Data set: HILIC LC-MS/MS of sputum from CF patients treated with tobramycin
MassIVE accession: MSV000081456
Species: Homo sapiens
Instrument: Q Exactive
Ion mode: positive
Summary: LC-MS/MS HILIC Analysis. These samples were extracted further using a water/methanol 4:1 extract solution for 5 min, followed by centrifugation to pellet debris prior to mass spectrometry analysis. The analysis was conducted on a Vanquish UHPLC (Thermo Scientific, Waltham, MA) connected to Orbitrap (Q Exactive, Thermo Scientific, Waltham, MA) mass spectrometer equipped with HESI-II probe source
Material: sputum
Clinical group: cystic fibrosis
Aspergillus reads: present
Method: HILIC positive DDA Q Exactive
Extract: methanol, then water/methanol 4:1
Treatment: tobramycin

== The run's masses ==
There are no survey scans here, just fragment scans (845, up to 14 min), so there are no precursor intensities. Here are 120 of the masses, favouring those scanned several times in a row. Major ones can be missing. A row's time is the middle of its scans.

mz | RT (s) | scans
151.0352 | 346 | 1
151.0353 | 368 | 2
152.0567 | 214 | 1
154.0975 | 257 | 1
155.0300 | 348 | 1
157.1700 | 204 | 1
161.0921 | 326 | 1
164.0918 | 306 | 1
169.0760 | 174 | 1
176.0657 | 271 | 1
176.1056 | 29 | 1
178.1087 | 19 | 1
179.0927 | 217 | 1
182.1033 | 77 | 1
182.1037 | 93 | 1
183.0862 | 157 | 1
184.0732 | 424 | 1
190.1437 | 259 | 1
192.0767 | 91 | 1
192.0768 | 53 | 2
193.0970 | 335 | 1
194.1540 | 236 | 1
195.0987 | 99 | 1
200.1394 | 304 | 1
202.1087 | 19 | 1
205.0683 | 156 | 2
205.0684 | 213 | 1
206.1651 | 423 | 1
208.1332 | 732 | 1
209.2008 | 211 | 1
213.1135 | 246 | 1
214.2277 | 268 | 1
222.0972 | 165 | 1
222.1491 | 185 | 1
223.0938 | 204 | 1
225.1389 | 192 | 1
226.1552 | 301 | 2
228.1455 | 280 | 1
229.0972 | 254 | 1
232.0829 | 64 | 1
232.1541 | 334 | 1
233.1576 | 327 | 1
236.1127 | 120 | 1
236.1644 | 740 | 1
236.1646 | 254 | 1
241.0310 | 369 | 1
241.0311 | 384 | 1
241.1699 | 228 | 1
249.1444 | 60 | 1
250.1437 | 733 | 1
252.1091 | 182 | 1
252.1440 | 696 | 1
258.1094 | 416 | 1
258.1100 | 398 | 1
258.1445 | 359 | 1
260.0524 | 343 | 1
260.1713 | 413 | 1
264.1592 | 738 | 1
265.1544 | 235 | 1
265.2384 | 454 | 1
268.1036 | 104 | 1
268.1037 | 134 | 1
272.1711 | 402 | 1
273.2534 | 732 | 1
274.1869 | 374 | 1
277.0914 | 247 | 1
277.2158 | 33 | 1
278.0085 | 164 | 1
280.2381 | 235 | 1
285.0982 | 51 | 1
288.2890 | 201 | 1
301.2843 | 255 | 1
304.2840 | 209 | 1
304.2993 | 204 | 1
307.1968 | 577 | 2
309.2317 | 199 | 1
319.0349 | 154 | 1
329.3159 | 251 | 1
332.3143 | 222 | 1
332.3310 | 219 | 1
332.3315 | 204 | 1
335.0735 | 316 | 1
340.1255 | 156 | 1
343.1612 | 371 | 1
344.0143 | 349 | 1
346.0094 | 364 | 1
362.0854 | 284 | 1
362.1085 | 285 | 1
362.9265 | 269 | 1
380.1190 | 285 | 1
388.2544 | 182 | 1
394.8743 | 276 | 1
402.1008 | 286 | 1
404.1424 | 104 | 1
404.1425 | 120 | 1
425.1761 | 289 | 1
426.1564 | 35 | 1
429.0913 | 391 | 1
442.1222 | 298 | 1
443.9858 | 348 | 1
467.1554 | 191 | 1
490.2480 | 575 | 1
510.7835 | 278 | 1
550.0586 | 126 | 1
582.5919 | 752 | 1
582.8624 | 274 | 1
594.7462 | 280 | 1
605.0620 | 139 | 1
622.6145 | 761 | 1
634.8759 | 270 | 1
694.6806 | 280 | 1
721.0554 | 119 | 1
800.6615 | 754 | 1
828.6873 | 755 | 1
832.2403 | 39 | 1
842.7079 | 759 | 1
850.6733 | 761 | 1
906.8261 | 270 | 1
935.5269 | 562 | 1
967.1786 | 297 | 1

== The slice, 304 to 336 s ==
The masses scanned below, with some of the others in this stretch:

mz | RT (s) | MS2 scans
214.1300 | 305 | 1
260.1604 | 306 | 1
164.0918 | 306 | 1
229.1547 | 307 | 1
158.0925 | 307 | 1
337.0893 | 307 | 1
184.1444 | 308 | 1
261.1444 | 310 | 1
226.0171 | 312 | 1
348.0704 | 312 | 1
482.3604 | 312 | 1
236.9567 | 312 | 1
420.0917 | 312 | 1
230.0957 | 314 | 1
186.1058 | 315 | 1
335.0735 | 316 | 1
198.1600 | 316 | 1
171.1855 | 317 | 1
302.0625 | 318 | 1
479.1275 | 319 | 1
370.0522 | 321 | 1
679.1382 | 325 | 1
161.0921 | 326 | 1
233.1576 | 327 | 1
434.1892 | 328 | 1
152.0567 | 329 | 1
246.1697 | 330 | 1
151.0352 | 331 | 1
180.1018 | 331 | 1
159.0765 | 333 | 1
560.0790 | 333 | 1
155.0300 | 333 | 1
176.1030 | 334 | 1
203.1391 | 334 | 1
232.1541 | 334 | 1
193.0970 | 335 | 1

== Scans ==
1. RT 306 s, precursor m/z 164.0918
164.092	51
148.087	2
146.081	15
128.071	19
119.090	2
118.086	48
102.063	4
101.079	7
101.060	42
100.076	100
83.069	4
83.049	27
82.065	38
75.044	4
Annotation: C6H14NO4+; most likely C6H13NO4 as [M+H]+. No structure assigned. Class: Carboxylic acids and derivatives.
Fragment ions: 82.065 C5H8N+; 83.049 C5H7O+; 100.076 C5H10NO+ (loss of CH2O2 + H2O); 101.060 C5H9O2+ (loss of CH5NO2); 118.086 C5H12NO2+ (loss of CH2O2); 128.071 C6H10NO2+ (loss of 2 H2O); 146.081 C6H12NO3+ (loss of H2O); 164.092 precursor

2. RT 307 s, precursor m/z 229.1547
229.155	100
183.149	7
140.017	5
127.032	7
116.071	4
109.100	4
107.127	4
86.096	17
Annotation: C11H21N2O3+; most likely C11H20N2O3 as [M+H]+. No structure assigned. Class: Carboxylic acids and derivatives.
Chance of each structure for C11H20N2O3 [M+H]+: 0.08 H-Ile-Pro-OH, CCC(C)C(N)C(=O)N1CCCC1C(=O)O; 0.07 Leucylproline, CC(C)CC(N)C(=O)N1CCCC1C(=O)O; 0.04 CC=C(NC(=O)C(N)CC(C)C)C(=O)OC (in silico); 0.81 something else
Fragment ions: 86.096 C5H12N+; 109.100 C8H13+; 116.071 C5H10NO2+; 183.149 C10H19N2O+ (loss of CH2O2); 229.155 precursor

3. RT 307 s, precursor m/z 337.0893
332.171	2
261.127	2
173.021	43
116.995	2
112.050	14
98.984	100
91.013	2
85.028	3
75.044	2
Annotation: C9H22O11P+; most likely C9H21O11P as [M+H]+. No structure assigned.
Chance of each structure for C9H21O11P [M+H]+: 0.17 O=P(O)(OCC(O)CO)OCC(O)C(O)C(O)C(O)CO (in silico); 0.83 something else
Fragment ions: 98.984 H4O4P+; 173.021 C3H10O6P+

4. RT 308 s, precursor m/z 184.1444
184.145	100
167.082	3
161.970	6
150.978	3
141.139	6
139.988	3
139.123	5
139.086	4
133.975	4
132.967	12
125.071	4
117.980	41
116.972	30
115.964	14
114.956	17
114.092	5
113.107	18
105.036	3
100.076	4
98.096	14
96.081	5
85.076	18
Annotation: Mass differences fit HNCO to 141.139, CH3NO to 139.123, C2H7N to 139.086, C3H9N to 125.071. Fragments with one fitting formula: 141.139 C8H17N2+, 139.123 C8H15N2+, 125.071 C6H9N2O+, 114.092 C6H12NO+, 113.107 C6H13N2+, 100.076 C5H10NO+, 98.096 C6H12N+, 96.081 C6H10N+, 85.076 C4H9N2+.

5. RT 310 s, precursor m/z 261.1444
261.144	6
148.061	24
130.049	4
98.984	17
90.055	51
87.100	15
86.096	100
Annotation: [M+H]+ of C11H20N2O5; a weak lead is 2-[[(2S)-2-aminohexanoyl]amino]pentanedioic acid, CCCCC(N)C(=O)NC(CCC(=O)O)C(=O)O or something close to it. Class: Carboxylic acids and derivatives.
Fragment ions: 86.096 C5H12N+; 90.055 C3H8NO2+; 130.049 C5H8NO3+; 148.061 C5H10NO4+; 261.144 precursor

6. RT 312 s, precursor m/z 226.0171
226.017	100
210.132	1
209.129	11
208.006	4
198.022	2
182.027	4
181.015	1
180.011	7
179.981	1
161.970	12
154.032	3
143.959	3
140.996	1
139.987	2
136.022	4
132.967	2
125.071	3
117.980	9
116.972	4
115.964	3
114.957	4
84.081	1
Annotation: Reads as inorganic or metal-containing ion. A better scan would help confirm this.

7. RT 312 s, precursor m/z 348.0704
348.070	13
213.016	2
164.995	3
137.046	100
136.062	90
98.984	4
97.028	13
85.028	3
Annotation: Likely adenosine 5'-monophosphate, Nc1ncnc2c1ncn2C1OC(COP(=O)(O)O)C(O)C1O (C10H14N5O7P, [M+H]+). Class: Purine nucleotides.
Chance of each structure for C10H14N5O7P [M+H]+: 0.73 adenosine 5'-monophosphate, Nc1ncnc2c1ncn2C1OC(COP(=O)(O)O)C(O)C1O; 0.04 2'-Adenylic acid, Nc1ncnc2c1ncn2C1OC(CO)C(O)C1OP(=O)(O)O; 0.03 3'-AMP, Nc1ncnc2c1ncn2C1OC(CO)C(OP(=O)(O)O)C1O; 0.20 something else
Fragment ions: 97.028 C5H5O2+; 136.062 C5H6N5+ protonated adenine; 137.046 C5H5N4O+; 348.070 precursor

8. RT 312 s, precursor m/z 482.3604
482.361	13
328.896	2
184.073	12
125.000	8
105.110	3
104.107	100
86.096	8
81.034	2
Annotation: Likely the lipid LPC O-16:0 (C24H52NO6P, [M+H]+).
Fragment ions: 86.096 C5H12N+; 104.107 C5H14NO+; 125.000 C2H6O4P+; 184.073 C5H15NO4P+; 482.361 precursor

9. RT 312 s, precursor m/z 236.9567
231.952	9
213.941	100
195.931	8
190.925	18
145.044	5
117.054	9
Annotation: Reads as inorganic or metal-containing ion.

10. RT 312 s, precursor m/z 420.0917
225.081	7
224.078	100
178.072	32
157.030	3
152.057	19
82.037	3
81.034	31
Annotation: C13H19N5O9P+; most likely C13H18N5O9P as [M+H]+. No structure assigned. Class: Organooxygen compounds.
Chance of each structure for C13H18N5O9P [M+H]+: 0.14 CC(Nc1nc2c(ncn2C2CC(O)C(COP(=O)(O)O)O2)c(=O)[nH]1)C(=O)O (in silico); 0.04 CC(O)C(=O)Nc1nc(O)c2ncn(C3CC(O)C(COP(=O)(O)O)O3)c2n1 (in silico); 0.82 something else
Fragment ions: 81.034 C5H5O+; 152.057 C5H6N5O+; 224.078 C8H10N5O3+

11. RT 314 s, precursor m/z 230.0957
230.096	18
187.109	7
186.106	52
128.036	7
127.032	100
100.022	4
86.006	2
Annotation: [M+H]+, C9H15N3O2S, C[N+](C)(C)C(Cc1c[nH]c(=S)[nH]1)C(=O)[O-], Ergothioneine [level 2]. Class: Carboxylic acids and derivatives.
Fragment ions: 86.006 C3H4NS+; 100.022 C4H6NS+; 127.032 C5H7N2S+; 186.106 C8H16N3S+ (loss of CO2); 230.096 precursor

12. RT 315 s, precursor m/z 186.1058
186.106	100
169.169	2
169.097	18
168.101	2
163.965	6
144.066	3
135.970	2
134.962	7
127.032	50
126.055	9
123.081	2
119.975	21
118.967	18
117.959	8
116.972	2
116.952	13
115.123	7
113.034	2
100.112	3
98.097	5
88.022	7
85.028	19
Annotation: Composition C8H16N3S+; not identified further. May be an in-source fragment.

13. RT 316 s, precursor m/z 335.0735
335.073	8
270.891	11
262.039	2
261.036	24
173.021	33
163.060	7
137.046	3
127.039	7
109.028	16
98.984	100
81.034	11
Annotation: C9H20O11P+; most likely C9H19O11P as [M+H]+. No structure assigned. Class: Glycerophospholipids.
Chance of each structure for C9H19O11P [M+H]+: 0.39 Glycerylphosphoinositol, O=P(O)(OCC(O)CO)OC1C(O)C(O)C(O)C(O)C1O; 0.04 O=P(O)(OCC(O)CO)OC1OC(CO)C(O)C(O)C1O; 0.03 O=P(O)(OC(CO)CO)OC1C(O)C(O)C(O)C(O)C1O (in silico); 0.54 something else
Fragment ions: 81.034 C5H5O+; 98.984 H4O4P+; 109.028 C6H5O2+; 127.039 C6H7O3+; 163.060 C6H11O5+; 173.021 C3H10O6P+; 261.036 C6H14O9P+ (loss of C3H6O2); 335.073 precursor

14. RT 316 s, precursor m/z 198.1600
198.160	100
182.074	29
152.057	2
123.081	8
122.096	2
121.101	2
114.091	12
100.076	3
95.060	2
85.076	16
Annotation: Composition C10H20N3O+; not identified further.
Fragment ions: 85.076 C4H9N2+; 95.060 C5H7N2+; 100.076 C5H10NO+ (loss of C5H10N2); 114.091 C6H12NO+ (loss of C4H8N2); 121.101 C9H13+ (loss of CH7N3O); 122.096 C8H12N+ (loss of C2H8N2O); 123.081 C8H11O+ (loss of C2H9N3); 198.160 precursor

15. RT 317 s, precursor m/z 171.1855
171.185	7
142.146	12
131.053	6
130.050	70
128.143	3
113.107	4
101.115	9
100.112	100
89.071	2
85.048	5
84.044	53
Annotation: Composition C10H23N2+; not identified further. A better scan would help confirm this. Some main peaks are unassigned, so the spectrum may be mixed.

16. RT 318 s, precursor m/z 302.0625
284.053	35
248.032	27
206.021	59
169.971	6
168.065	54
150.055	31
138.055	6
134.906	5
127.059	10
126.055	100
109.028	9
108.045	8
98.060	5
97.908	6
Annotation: [M+H]+ of C8H16NO9P; best candidate, uncertain: N-Acetyl-D-Glucosamine 6-Phosphate, CC(=O)NC1C(O)OC(COP(=O)(O)O)C(O)C1O. Class: Organooxygen compounds.
Chance of each structure for C8H16NO9P [M+H]+: 0.68 N-Acetyl-D-Glucosamine 6-Phosphate, CC(=O)NC1C(O)OC(COP(=O)(O)O)C(O)C1O; 0.03 CC(=O)NC(C=O)C(O)C(O)C(O)COP(=O)(O)O; 0.29 something else
Fragment ions: 98.060 C5H8NO+; 108.045 C6H6NO+; 109.028 C6H5O2+; 126.055 C6H8NO2+; 138.055 C7H8NO2+; 150.055 C8H8NO2+; 206.021 C6H9NO5P+; 248.032 C8H11NO6P+ (loss of 3 H2O); 284.053 C8H15NO8P+ (loss of H2O)

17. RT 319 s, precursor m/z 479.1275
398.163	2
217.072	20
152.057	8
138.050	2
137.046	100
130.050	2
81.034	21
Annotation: Fragments with one fitting formula: 137.046 C5H5N4O+, 81.034 C5H5O+.

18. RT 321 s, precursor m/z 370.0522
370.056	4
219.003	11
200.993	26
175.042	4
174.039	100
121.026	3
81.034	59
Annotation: 2'-Deoxyguanosine 5'-monophosphate, C10H14N5O7P, [M+Na]+, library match (level 2). SMILES N=c1nc(O)c2ncn(C3CC(O)C(COP(=O)(O)O)O3)c2[nH]1. (Nucleosides, nucleotides, and analogues > Purine nucleotides).
Fragment ions: 81.034 C5H5O+; 121.026 C5H6NaO2+; 200.993 C5H7NaO5P+; 370.056 precursor

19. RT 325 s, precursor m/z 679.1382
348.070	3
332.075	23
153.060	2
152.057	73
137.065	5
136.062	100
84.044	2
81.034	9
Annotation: Fragments with one fitting formula: 136.062 C5H6N5+, 81.034 C5H5O+. Possible markers: 136.062 (protonated adenine).

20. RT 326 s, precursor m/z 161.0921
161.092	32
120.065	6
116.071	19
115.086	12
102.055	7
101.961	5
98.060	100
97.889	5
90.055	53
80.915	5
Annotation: C6H13N2O3+; most likely C6H12N2O3 as [M+H]+. No structure assigned. Class: Carboxylic acids and derivatives.
Chance of each structure for C6H12N2O3 [M+H]+: 0.13 beta-Ala-Ala, CC(NC(=O)CCN)C(=O)O; 0.09 alanyl-L-alanine, CC(N)C(=O)NC(C)C(=O)O; 0.78 something else
Fragment ions: 90.055 C3H8NO2+ (loss of C3H5NO); 98.060 C5H8NO+ (loss of CH5NO2); 102.055 C4H8NO2+ (loss of C2H5NO); 115.086 C5H11N2O+ (loss of CH2O2); 116.071 C5H10NO2+ (loss of CH3NO); 120.065 C4H10NO3+ (loss of C2H3N); 161.092 precursor

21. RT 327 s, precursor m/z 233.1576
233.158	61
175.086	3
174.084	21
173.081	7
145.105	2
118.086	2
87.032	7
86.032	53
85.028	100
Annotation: Composition C11H22NO4+; not identified further. What was isolated is the M+1 isotope of that ion.

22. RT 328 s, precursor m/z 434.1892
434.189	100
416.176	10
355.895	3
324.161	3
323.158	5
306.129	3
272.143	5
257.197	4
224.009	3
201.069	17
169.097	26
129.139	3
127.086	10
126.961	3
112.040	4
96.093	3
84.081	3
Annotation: Ion formula probably C17H32N5O4S2+.
Fragment ions: 84.081 C5H10N+; 112.040 C5H6NO2+; 127.086 C6H11N2O+; 129.139 C7H17N2+; 169.097 C8H13N2O2+; 257.197 C12H25N4O2+; 272.143 C12H22N3O2S+; 306.129 C12H24N3O2S2+; 323.158 C12H27N4O2S2+; 324.161 C15H24N4O2S+•; 434.189 precursor

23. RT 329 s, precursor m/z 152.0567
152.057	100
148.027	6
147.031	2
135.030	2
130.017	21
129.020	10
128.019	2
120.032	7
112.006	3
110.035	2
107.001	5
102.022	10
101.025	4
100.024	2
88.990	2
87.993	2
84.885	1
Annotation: Composition C5H6N5O+; not identified further. A better scan would help confirm this.

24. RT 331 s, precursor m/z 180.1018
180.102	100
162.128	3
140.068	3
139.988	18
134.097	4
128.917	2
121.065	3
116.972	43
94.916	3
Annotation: Composition C10H14NO2+; not identified further.

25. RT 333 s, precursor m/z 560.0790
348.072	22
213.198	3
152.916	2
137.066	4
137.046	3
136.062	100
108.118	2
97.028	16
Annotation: Adenosine 5'-diphosphoribose, Nc1ncnc2c1ncn2C1OC(COP(=O)(O)OP(=O)(O)OCC(O)C(O)C(O)C=O)C(O)C1O or a close isomer (C15H23N5O14P2, [M+H]+). Class: Purine nucleotides.
Chance of each structure for C15H23N5O14P2 [M+H]+: 0.13 Adenosine 5'-diphosphoribose, Nc1ncnc2c1ncn2C1OC(COP(=O)(O)OP(=O)(O)OCC2OC(O)C(O)C2O)C(O)C1O; 0.87 something else
Fragment ions: 97.028 C5H5O2+; 136.062 C5H6N5+

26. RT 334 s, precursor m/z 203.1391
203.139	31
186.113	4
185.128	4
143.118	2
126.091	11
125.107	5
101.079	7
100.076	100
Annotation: Composition C9H19N2O3+; not identified further. Class: Carboxylic acids and derivatives.
Fragment ions: 100.076 C5H10NO+; 125.107 C7H13N2+ (loss of C2H6O3); 126.091 C7H12NO+ (loss of C2H7NO2); 185.128 C9H17N2O2+ (loss of H2O); 203.139 precursor

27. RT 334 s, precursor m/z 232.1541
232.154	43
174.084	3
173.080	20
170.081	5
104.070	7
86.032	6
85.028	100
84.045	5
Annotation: Lipid CAR 4:0 (C11H21NO4, [M+H]+), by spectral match. Belongs to acylcarnitine.
Fragment ions: 85.028 C4H5O2+; 173.080 C8H13O4+ (loss of C3H9N); 232.154 precursor

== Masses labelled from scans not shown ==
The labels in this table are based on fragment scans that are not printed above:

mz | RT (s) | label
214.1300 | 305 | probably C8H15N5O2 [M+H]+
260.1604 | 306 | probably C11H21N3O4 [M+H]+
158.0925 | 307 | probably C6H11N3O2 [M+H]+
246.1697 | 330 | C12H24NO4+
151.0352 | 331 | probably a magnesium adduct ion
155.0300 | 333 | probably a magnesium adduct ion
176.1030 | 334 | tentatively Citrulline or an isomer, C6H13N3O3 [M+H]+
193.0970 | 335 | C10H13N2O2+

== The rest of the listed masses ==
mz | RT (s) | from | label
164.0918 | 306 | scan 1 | probably C6H13NO4 [M+H]+
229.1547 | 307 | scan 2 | probably C11H20N2O3 [M+H]+
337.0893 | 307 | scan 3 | probably C9H21O11P [M+H]+
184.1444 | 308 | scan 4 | unknown
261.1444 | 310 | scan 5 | tentatively 2-[[(2S)-2-aminohexanoyl]amino]pentanedioic acid or an isomer, C11H20N2O5 [M+H]+
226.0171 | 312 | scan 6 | probably an inorganic or metal-containing ion
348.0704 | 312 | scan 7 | likely adenosine 5'-monophosphate, C10H14N5O7P [M+H]+
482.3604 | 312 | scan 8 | likely LPC O-16:0, C24H52NO6P [M+H]+
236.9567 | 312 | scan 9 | probably an inorganic or metal-containing ion
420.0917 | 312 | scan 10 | probably C13H18N5O9P [M+H]+
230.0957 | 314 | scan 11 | putatively Ergothioneine, C9H15N3O2S [M+H]+
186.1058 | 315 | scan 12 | probably C8H16N3S+
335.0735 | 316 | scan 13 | probably C9H19O11P [M+H]+
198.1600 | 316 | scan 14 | C10H20N3O+
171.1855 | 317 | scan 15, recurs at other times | probably C10H23N2+ (the spectrum may be mixed) (perhaps background, or a peak's tail)
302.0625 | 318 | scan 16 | tentatively N-Acetyl-D-Glucosamine 6-Phosphate, C8H16NO9P [M+H]+
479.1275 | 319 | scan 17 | unknown
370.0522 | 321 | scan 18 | putatively 2'-Deoxyguanosine 5'-monophosphate, C10H14N5O7P [M+Na]+
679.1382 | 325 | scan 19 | unknown
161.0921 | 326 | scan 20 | probably C6H12N2O3 [M+H]+
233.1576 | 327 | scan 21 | perhaps an isotope peak of C11H22NO4+
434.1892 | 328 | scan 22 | tentatively C17H32N5O4S2+
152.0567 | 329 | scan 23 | probably C5H6N5O+
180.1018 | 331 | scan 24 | probably C10H14NO2+
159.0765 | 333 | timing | probably [M+H-NH3]+ of the molecule that gives 176.1030 (tentatively Citrulline or an isomer)
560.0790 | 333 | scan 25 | Adenosine 5'-diphosphoribose or an isomer, C15H23N5O14P2 [M+H]+
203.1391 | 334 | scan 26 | C9H19N2O3+
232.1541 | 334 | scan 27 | putatively CAR 4:0, C11H21NO4 [M+H]+

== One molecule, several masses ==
- At 334 s, 2 masses probably come from one molecule, tentatively Citrulline or an isomer (C6H13N3O3): 176.1030 [M+H]+ and 159.0765 [M+H-NH3]+.